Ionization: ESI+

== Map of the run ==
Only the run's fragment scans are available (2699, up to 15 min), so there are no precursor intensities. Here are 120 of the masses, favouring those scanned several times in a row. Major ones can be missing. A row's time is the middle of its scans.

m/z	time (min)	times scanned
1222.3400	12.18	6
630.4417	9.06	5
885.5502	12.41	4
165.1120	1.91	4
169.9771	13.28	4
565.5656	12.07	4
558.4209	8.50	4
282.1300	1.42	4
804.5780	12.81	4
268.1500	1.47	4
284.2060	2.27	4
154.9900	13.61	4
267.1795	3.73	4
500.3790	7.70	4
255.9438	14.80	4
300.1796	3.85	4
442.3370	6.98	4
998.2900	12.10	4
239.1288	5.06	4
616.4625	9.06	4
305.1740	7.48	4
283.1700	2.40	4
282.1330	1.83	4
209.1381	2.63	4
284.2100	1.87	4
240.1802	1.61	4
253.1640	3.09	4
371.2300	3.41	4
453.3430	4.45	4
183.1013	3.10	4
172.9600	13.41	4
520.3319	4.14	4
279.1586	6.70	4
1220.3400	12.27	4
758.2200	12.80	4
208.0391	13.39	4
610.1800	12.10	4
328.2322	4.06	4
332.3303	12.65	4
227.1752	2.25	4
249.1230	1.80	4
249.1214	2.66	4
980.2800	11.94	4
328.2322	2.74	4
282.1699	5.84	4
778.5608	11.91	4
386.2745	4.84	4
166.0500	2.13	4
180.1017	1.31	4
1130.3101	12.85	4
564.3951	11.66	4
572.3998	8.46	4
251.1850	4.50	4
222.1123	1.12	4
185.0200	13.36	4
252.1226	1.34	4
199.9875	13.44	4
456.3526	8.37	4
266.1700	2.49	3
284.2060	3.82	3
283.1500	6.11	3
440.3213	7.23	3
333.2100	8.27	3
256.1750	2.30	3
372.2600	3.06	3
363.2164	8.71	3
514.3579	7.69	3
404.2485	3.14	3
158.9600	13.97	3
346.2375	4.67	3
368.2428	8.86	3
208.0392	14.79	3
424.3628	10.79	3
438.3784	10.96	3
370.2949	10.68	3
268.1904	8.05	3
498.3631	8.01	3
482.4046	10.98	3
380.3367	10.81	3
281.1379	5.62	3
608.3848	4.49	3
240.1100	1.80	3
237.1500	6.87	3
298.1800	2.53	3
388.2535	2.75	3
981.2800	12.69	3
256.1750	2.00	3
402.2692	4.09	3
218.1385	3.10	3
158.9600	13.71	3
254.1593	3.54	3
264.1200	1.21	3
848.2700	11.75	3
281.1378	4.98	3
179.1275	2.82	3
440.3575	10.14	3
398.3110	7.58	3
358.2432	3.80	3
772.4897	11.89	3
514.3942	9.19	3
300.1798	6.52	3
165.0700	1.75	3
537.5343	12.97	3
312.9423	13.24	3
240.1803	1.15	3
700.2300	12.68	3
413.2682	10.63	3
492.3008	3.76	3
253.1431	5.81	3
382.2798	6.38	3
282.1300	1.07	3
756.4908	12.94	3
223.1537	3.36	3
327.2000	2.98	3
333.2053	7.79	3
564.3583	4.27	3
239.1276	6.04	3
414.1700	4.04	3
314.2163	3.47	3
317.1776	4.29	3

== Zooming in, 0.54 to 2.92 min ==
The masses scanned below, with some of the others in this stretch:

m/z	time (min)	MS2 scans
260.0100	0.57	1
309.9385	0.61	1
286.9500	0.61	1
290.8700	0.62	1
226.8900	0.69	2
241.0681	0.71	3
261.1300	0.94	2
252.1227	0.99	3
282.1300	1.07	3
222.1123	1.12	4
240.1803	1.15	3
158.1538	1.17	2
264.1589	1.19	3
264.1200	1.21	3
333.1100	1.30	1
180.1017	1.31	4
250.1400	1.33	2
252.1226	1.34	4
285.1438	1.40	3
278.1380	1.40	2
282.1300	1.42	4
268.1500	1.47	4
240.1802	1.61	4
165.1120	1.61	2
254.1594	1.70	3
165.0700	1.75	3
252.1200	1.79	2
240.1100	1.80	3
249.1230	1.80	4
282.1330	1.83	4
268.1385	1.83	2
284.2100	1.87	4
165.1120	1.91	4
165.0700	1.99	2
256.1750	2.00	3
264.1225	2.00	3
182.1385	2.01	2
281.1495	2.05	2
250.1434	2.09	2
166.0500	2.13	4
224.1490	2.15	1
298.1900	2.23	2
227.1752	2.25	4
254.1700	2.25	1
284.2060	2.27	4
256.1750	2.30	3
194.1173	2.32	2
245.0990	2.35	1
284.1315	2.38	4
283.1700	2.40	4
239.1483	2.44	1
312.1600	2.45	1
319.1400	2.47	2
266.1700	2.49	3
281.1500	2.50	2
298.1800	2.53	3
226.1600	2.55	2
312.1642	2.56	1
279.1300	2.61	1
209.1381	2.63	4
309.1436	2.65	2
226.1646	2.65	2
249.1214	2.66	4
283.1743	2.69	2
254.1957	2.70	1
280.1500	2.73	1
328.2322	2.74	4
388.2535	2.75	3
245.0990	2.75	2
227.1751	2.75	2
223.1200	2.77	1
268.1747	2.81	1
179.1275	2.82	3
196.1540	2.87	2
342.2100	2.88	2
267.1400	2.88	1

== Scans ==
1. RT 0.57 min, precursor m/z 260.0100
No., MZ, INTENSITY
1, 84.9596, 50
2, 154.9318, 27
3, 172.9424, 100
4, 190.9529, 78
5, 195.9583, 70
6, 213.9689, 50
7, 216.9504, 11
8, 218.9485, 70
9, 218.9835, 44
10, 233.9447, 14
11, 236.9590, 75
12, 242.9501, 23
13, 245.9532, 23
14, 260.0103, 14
Reads as inorganic or metal-containing ion. (p = 0.80)

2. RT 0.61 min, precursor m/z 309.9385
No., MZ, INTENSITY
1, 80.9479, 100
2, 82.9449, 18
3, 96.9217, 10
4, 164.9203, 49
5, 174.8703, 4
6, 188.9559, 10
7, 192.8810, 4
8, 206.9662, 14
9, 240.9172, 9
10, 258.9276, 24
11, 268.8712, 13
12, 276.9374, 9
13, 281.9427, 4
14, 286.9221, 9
Reads as inorganic or metal-containing ion. (p = 0.80)

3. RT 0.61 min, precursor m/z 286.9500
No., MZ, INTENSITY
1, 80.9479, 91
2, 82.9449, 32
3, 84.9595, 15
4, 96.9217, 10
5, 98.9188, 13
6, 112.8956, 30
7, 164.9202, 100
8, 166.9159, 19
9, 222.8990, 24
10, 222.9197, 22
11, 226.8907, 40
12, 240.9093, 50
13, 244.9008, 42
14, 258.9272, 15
Reads as inorganic or metal-containing ion. (p = 0.65)

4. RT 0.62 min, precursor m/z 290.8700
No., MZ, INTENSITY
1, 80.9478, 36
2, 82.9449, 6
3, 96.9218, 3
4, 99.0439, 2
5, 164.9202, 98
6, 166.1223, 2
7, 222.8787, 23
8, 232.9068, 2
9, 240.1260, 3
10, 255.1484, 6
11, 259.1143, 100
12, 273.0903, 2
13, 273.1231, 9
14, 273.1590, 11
Reads as inorganic or metal-containing ion. (p = 0.80)

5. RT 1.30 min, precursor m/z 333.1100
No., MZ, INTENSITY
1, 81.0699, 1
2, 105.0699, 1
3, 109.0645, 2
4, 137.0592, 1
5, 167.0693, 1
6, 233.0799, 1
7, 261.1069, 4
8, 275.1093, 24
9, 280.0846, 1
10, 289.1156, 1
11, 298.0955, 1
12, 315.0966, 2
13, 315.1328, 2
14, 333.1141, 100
Fragments with one fitting formula: 109.0645 C7H9O+, 81.0699 C6H9+.

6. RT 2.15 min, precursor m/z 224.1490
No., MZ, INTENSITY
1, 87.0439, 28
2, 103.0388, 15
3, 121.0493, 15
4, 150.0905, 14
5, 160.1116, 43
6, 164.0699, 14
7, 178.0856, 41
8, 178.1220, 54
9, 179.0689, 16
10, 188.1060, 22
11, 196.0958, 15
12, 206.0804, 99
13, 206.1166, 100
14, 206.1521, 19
Fragments with one fitting formula: 121.0493 C4H9O4+.

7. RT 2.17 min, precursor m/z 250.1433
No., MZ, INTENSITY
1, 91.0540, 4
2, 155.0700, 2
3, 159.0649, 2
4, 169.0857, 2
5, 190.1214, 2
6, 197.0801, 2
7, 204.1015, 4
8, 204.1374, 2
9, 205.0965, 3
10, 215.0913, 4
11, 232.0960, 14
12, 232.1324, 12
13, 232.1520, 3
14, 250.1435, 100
The ion is C14H20NO3+. (p = 0.92).
Peaks: 91.0540: C7H7+ | 155.0700: C8H11O3+ (C6H9N lost) | 169.0857: C9H13O3+ (C5H7N lost) | 190.1214: C12H16NO+ (C2H4O2 lost) | 204.1015: C12H14NO2+ (C2H6O lost) | 204.1374: C13H18NO+ (CH2O2 lost) | 232.1324: C14H18NO2+ (H2O lost) | 250.1435: C14H20NO3+ (precursor)

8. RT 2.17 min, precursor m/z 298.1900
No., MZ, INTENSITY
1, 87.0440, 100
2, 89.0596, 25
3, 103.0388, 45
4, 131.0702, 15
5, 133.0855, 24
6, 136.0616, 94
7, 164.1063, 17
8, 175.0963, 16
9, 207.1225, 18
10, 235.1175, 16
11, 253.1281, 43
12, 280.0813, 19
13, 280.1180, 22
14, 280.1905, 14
Fragments with one fitting formula: 164.1063 C10H14NO+, 89.0596 C4H9O2+, 87.0440 C4H7O2+.

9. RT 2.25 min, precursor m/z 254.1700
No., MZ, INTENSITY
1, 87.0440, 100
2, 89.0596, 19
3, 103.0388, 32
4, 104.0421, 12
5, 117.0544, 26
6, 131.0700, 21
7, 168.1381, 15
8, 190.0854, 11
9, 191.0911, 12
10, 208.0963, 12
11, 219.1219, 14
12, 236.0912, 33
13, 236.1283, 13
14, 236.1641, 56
Fragments with one fitting formula: 89.0596 C4H9O2+.

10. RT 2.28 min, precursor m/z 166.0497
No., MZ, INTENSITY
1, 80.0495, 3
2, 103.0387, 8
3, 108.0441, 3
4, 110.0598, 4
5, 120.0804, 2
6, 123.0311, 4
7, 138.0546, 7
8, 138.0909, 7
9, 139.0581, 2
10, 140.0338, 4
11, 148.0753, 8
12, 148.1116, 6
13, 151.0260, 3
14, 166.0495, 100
Tentative composition C8H8NO3+. (p = 0.78).
Peaks: 80.0495: C5H6N+ (C3H2O3 lost) | 108.0441: C6H6NO+ (C2H2O2 lost) | 110.0598: C6H8NO+ (C2O2 lost) | 123.0311: C6H5NO2+• | 138.0546: C7H8NO2+ (CO lost) | 140.0338: C6H6NO3+ (C2H2 lost) | 151.0260: C7H5NO3+• | 166.0495: C8H8NO3+ (precursor)

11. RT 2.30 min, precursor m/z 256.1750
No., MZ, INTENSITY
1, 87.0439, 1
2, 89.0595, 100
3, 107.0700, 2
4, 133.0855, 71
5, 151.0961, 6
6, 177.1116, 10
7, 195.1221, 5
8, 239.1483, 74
[M+NH4]+ of C10H22O6; best candidate, uncertain: pentaethylene glycol, OCCOCCOCCOCCOCCO. (p = 0.51). Class: Organooxygen compounds.
Peaks: 89.0595: C4H9O2+ | 151.0961: C6H15O4+ | 177.1116: C8H17O4+ | 195.1221: C8H19O5+ (C2H7NO lost) | 239.1483: C10H23O6+ (NH3 lost)
Structure candidates for C10H22O6 [M+NH4]+, most likely first: pentaethylene glycol, OCCOCCOCCOCCOCCO: 0.51 | something else: 0.49

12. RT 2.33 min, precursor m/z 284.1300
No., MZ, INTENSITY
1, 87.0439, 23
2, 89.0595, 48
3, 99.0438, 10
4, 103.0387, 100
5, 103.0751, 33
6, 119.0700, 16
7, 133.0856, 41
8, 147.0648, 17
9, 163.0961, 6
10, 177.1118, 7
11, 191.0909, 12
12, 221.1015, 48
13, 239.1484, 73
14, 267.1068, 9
Fragments with one fitting formula: 119.0700 C5H11O3+, 103.0751 C5H11O2+, 103.0387 C4H7O3+, 99.0438 C5H7O2+, 89.0595 C4H9O2+, 87.0439 C4H7O2+.

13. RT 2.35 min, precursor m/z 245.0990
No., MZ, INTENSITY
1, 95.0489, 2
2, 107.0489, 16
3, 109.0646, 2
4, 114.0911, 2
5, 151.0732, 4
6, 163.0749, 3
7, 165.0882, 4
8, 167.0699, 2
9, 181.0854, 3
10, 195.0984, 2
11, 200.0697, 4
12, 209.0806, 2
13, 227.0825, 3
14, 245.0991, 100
Fragments with one fitting formula: 114.0911 C6H12NO+, 109.0646 C7H9O+, 107.0489 C7H7O+, 95.0489 C6H7O+.

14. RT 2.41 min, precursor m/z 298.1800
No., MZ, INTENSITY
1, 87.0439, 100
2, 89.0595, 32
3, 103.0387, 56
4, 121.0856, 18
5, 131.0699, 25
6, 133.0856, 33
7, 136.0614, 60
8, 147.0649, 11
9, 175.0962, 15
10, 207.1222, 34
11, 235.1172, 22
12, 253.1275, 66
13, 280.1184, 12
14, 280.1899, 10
Fragments with one fitting formula: 136.0614 C5H6N5+, 89.0595 C4H9O2+, 87.0439 C4H7O2+.

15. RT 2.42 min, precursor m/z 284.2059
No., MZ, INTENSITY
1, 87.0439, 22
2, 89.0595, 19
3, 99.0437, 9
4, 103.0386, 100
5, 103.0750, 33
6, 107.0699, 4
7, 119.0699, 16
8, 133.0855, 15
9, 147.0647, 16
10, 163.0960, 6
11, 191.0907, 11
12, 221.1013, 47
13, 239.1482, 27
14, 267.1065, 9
Tentative composition C12H30NO6+. (p = 0.59).
Peaks: 87.0439: C4H7O2+ | 89.0595: C4H9O2+ | 99.0437: C5H7O2+ | 103.0386: C4H7O3+ | 103.0750: C5H11O2+ | 119.0699: C5H11O3+ | 147.0647: C6H11O4+ | 239.1482: C10H23O6+ (C2H7N lost)

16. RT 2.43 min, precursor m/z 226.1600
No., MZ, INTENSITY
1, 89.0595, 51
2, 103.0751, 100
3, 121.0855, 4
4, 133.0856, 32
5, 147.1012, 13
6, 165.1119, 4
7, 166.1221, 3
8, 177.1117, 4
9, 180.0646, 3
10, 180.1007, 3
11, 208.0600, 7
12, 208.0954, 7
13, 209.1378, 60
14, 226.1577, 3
Unassigned.

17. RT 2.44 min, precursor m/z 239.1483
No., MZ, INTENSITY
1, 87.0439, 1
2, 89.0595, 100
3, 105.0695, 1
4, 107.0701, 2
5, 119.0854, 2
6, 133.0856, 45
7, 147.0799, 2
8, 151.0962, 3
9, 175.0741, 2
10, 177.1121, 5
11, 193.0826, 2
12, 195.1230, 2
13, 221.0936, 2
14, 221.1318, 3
[M+H]+ of C10H22O6; best candidate, uncertain: pentaethylene glycol, OCCOCCOCCOCCOCCO. (p = 0.56). Class: Organooxygen compounds.
Peaks: 89.0595: C4H9O2+ | 177.1121: C8H17O4+ (C2H6O2 lost)
Structure candidates for C10H22O6 [M+H]+, most likely first: pentaethylene glycol, OCCOCCOCCOCCOCCO: 0.56 | something else: 0.44

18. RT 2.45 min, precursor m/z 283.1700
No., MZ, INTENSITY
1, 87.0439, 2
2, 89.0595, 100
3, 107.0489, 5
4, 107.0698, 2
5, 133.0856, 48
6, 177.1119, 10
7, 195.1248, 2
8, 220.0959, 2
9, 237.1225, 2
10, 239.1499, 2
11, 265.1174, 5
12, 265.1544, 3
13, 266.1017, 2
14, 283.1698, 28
Fragments with one fitting formula: 89.0595 C4H9O2+.

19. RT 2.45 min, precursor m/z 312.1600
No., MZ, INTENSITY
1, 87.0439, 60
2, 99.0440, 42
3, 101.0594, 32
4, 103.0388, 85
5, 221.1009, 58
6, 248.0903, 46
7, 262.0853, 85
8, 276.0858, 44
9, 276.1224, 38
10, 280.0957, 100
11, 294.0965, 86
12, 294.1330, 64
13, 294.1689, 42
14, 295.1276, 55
Fragments with one fitting formula: 103.0388 C4H7O3+, 101.0594 C5H9O2+, 99.0440 C5H7O2+, 87.0439 C4H7O2+.

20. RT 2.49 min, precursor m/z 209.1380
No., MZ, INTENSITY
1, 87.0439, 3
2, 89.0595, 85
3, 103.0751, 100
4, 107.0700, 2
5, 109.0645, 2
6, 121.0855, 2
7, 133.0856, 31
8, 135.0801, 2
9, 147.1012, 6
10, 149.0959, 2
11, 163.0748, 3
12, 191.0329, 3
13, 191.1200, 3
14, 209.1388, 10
Likely COCCOCCOCCOCCO (C9H20O5, [M+H]+). (p = 0.82). Class: Organooxygen compounds.
Peaks: 89.0595: C4H9O2+ | 103.0751: C5H11O2+ (*CCOCCOC) | 147.1012: C7H15O3+ (*CCOCCOCCOC) | 209.1388: C9H21O5+ (precursor)
Structure candidates for C9H20O5 [M+H]+, most likely first: COCCOCCOCCOCCO: 0.82 | something else: 0.18

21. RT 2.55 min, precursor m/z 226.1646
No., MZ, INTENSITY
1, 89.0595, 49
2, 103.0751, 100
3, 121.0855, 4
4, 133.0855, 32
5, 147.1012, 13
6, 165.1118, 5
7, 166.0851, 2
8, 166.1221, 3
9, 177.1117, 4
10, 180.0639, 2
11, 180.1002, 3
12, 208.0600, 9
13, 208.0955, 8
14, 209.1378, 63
Elutes with scan 20, and the two masses fit one molecule, C9H20O5, as [M+H]+ there and [M+NH4]+ here. Likely COCCOCCOCCOCCO (C9H20O5, [M+NH4]+). (p = 0.71). Class: Organooxygen compounds.
Peaks: 89.0595: C4H9O2+ | 103.0751: C5H11O2+ (*CCOCCOC) | 147.1012: C7H15O3+ (*CCOCCOCCOC) | 165.1118: C7H17O4+ (C2H7NO lost) | 209.1378: C9H21O5+ (NH3 lost)
Structure candidates for C9H20O5 [M+NH4]+, most likely first: COCCOCCOCCOCCO: 0.71 | something else: 0.29

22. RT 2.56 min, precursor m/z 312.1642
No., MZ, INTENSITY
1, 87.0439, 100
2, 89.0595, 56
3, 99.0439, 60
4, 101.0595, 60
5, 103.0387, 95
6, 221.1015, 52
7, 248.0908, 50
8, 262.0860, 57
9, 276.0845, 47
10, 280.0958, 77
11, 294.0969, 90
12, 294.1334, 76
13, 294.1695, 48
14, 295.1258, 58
Tentative composition C12H26NO8+. This scan alone may not settle the call.

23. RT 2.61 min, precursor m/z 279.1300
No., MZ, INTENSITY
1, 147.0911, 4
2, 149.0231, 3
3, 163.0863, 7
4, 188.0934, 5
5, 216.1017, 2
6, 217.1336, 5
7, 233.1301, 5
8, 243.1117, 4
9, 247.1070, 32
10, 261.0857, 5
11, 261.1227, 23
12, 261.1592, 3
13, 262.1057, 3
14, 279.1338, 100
Not annotated.

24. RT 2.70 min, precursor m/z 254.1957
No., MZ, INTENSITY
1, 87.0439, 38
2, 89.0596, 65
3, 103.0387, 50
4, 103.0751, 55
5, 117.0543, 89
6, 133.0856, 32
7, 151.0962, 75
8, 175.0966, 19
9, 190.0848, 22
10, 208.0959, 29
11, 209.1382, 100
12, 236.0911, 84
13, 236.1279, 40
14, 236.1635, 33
Tentative composition C11H28NO5+. (p = 0.59).
Peaks: 87.0439: C4H7O2+ | 89.0596: C4H9O2+ | 103.0387: C4H7O3+ | 103.0751: C5H11O2+ | 117.0543: C5H9O3+ | 151.0962: C6H15O4+ | 209.1382: C9H21O5+ (C2H7N lost)

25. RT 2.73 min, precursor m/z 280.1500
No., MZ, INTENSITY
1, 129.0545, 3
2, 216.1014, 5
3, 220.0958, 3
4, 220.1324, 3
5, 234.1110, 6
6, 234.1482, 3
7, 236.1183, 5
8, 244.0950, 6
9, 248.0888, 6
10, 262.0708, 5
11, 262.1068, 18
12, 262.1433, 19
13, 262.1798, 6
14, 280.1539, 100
Fragments with one fitting formula: 129.0545 C6H9O3+.

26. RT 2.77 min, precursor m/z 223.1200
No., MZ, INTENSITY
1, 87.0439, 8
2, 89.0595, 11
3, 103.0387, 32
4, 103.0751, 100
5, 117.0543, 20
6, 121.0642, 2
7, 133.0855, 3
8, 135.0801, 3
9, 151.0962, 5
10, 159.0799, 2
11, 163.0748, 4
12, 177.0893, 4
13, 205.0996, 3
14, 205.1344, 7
Fragments with one fitting formula: 103.0751 C5H11O2+, 89.0595 C4H9O2+, 87.0439 C4H7O2+.

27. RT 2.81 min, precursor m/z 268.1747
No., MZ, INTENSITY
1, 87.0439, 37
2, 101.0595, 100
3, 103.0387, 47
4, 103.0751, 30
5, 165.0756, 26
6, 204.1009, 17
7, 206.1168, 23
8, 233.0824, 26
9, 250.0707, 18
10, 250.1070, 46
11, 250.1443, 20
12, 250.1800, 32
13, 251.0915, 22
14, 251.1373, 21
Fragments with one fitting formula: 165.0756 C6H13O5+, 103.0751 C5H11O2+.

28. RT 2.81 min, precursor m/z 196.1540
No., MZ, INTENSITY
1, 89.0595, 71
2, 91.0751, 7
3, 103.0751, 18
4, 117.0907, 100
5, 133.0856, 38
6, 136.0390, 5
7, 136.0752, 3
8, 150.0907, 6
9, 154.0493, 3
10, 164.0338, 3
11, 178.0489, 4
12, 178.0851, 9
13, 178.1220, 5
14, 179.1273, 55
Likely 2-[2-(2-Ethoxyethoxy)ethoxy]ethanol, CCOCCOCCOCCO (C8H18O4, [M+NH4]+). (p = 0.72). Class: Organooxygen compounds.
Peaks: 89.0595: C4H9O2+ | 91.0751: C4H11O2+ | 103.0751: C5H11O2+ (*COCCOCC) | 117.0907: C6H13O2+ (*CCOCCOCC) | 179.1273: C8H19O4+ (NH3 lost)
Structure candidates for C8H18O4 [M+NH4]+, most likely first: 2-[2-(2-Ethoxyethoxy)ethoxy]ethanol, CCOCCOCCOCCO: 0.72 | something else: 0.28

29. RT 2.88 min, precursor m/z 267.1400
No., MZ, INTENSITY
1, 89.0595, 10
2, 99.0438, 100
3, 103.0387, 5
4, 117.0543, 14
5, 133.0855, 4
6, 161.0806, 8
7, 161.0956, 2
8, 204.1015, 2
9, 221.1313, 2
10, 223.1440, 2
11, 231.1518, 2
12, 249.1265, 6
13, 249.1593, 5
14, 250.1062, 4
Fragments with one fitting formula: 99.0438 C5H7O2+, 89.0595 C4H9O2+.

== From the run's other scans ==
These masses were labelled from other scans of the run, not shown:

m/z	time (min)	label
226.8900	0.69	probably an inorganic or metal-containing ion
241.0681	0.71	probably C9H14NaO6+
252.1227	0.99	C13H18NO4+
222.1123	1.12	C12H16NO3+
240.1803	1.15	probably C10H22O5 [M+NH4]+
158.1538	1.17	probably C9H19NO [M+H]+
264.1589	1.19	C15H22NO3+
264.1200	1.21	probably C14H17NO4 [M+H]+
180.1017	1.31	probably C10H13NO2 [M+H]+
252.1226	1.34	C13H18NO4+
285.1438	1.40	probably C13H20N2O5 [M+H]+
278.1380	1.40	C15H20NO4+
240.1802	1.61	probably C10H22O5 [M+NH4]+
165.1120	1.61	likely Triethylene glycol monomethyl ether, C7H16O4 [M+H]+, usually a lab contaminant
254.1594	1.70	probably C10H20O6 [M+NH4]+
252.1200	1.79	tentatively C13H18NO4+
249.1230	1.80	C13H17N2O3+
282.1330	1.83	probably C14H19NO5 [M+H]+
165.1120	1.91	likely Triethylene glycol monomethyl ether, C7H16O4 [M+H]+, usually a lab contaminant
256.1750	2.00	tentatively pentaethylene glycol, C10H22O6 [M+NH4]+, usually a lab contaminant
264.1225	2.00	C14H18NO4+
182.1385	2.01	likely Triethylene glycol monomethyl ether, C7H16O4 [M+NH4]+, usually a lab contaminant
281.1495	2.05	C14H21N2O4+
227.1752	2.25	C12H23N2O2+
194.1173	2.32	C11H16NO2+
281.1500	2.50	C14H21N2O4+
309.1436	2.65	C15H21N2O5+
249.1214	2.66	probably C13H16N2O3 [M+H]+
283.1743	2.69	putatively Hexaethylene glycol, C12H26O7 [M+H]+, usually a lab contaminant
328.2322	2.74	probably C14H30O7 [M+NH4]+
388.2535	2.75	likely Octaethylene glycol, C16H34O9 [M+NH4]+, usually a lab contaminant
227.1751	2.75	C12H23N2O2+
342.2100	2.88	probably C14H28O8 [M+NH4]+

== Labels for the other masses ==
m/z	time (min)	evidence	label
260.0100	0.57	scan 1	probably an inorganic or metal-containing ion
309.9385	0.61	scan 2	probably an inorganic or metal-containing ion
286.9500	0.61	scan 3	probably an inorganic or metal-containing ion
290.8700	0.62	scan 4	probably an inorganic or metal-containing ion
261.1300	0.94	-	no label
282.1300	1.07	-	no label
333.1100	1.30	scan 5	no label
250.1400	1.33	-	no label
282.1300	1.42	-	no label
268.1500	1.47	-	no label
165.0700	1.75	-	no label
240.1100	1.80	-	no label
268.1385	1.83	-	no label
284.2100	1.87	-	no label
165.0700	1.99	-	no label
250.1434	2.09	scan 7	C14H20NO3+
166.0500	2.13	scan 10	tentatively C8H8NO3+
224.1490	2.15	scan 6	no label
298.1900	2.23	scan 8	no label
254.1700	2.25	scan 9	no label
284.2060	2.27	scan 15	tentatively C12H30NO6+
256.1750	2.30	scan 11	tentatively pentaethylene glycol, C10H22O6 [M+NH4]+, usually a lab contaminant
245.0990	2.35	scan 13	no label
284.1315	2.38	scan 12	no label
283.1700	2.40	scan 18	no label
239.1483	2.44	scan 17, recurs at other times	tentatively pentaethylene glycol, C10H22O6 [M+H]+, usually a lab contaminant (perhaps background, or a peak's tail)
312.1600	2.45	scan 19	no label
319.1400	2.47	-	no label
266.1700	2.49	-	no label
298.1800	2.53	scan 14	no label
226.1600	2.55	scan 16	no label
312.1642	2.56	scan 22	tentatively C12H26NO8+
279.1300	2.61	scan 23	no label
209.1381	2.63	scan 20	likely COCCOCCOCCOCCO, C9H20O5 [M+H]+, usually a lab contaminant
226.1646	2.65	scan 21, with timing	probably [M+NH4]+ of the molecule that gives 209.1381 (likely COCCOCCOCCOCCO), usually a lab contaminant
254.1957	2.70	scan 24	tentatively C11H28NO5+
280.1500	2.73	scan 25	no label
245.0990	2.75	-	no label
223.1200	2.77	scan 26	no label
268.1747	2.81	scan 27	no label
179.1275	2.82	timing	probably [M+H]+ of the molecule that gives 196.1540 (likely 2-[2-(2-Ethoxyethoxy)ethoxy]ethanol), usually a lab contaminant
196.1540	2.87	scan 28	likely 2-[2-(2-Ethoxyethoxy)ethoxy]ethanol, C8H18O4 [M+NH4]+, usually a lab contaminant
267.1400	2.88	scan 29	no label

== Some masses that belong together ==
- At 2.63 min, 2 masses probably come from one molecule, likely COCCOCCOCCOCCO (C9H20O5), usually a lab contaminant: 209.1381 [M+H]+ and 226.1646 [M+NH4]+.
- At 2.87 min, 2 masses probably come from one molecule, likely 2-[2-(2-Ethoxyethoxy)ethoxy]ethanol (C8H18O4), usually a lab contaminant: 196.1540 [M+NH4]+ and 179.1275 [M+H]+.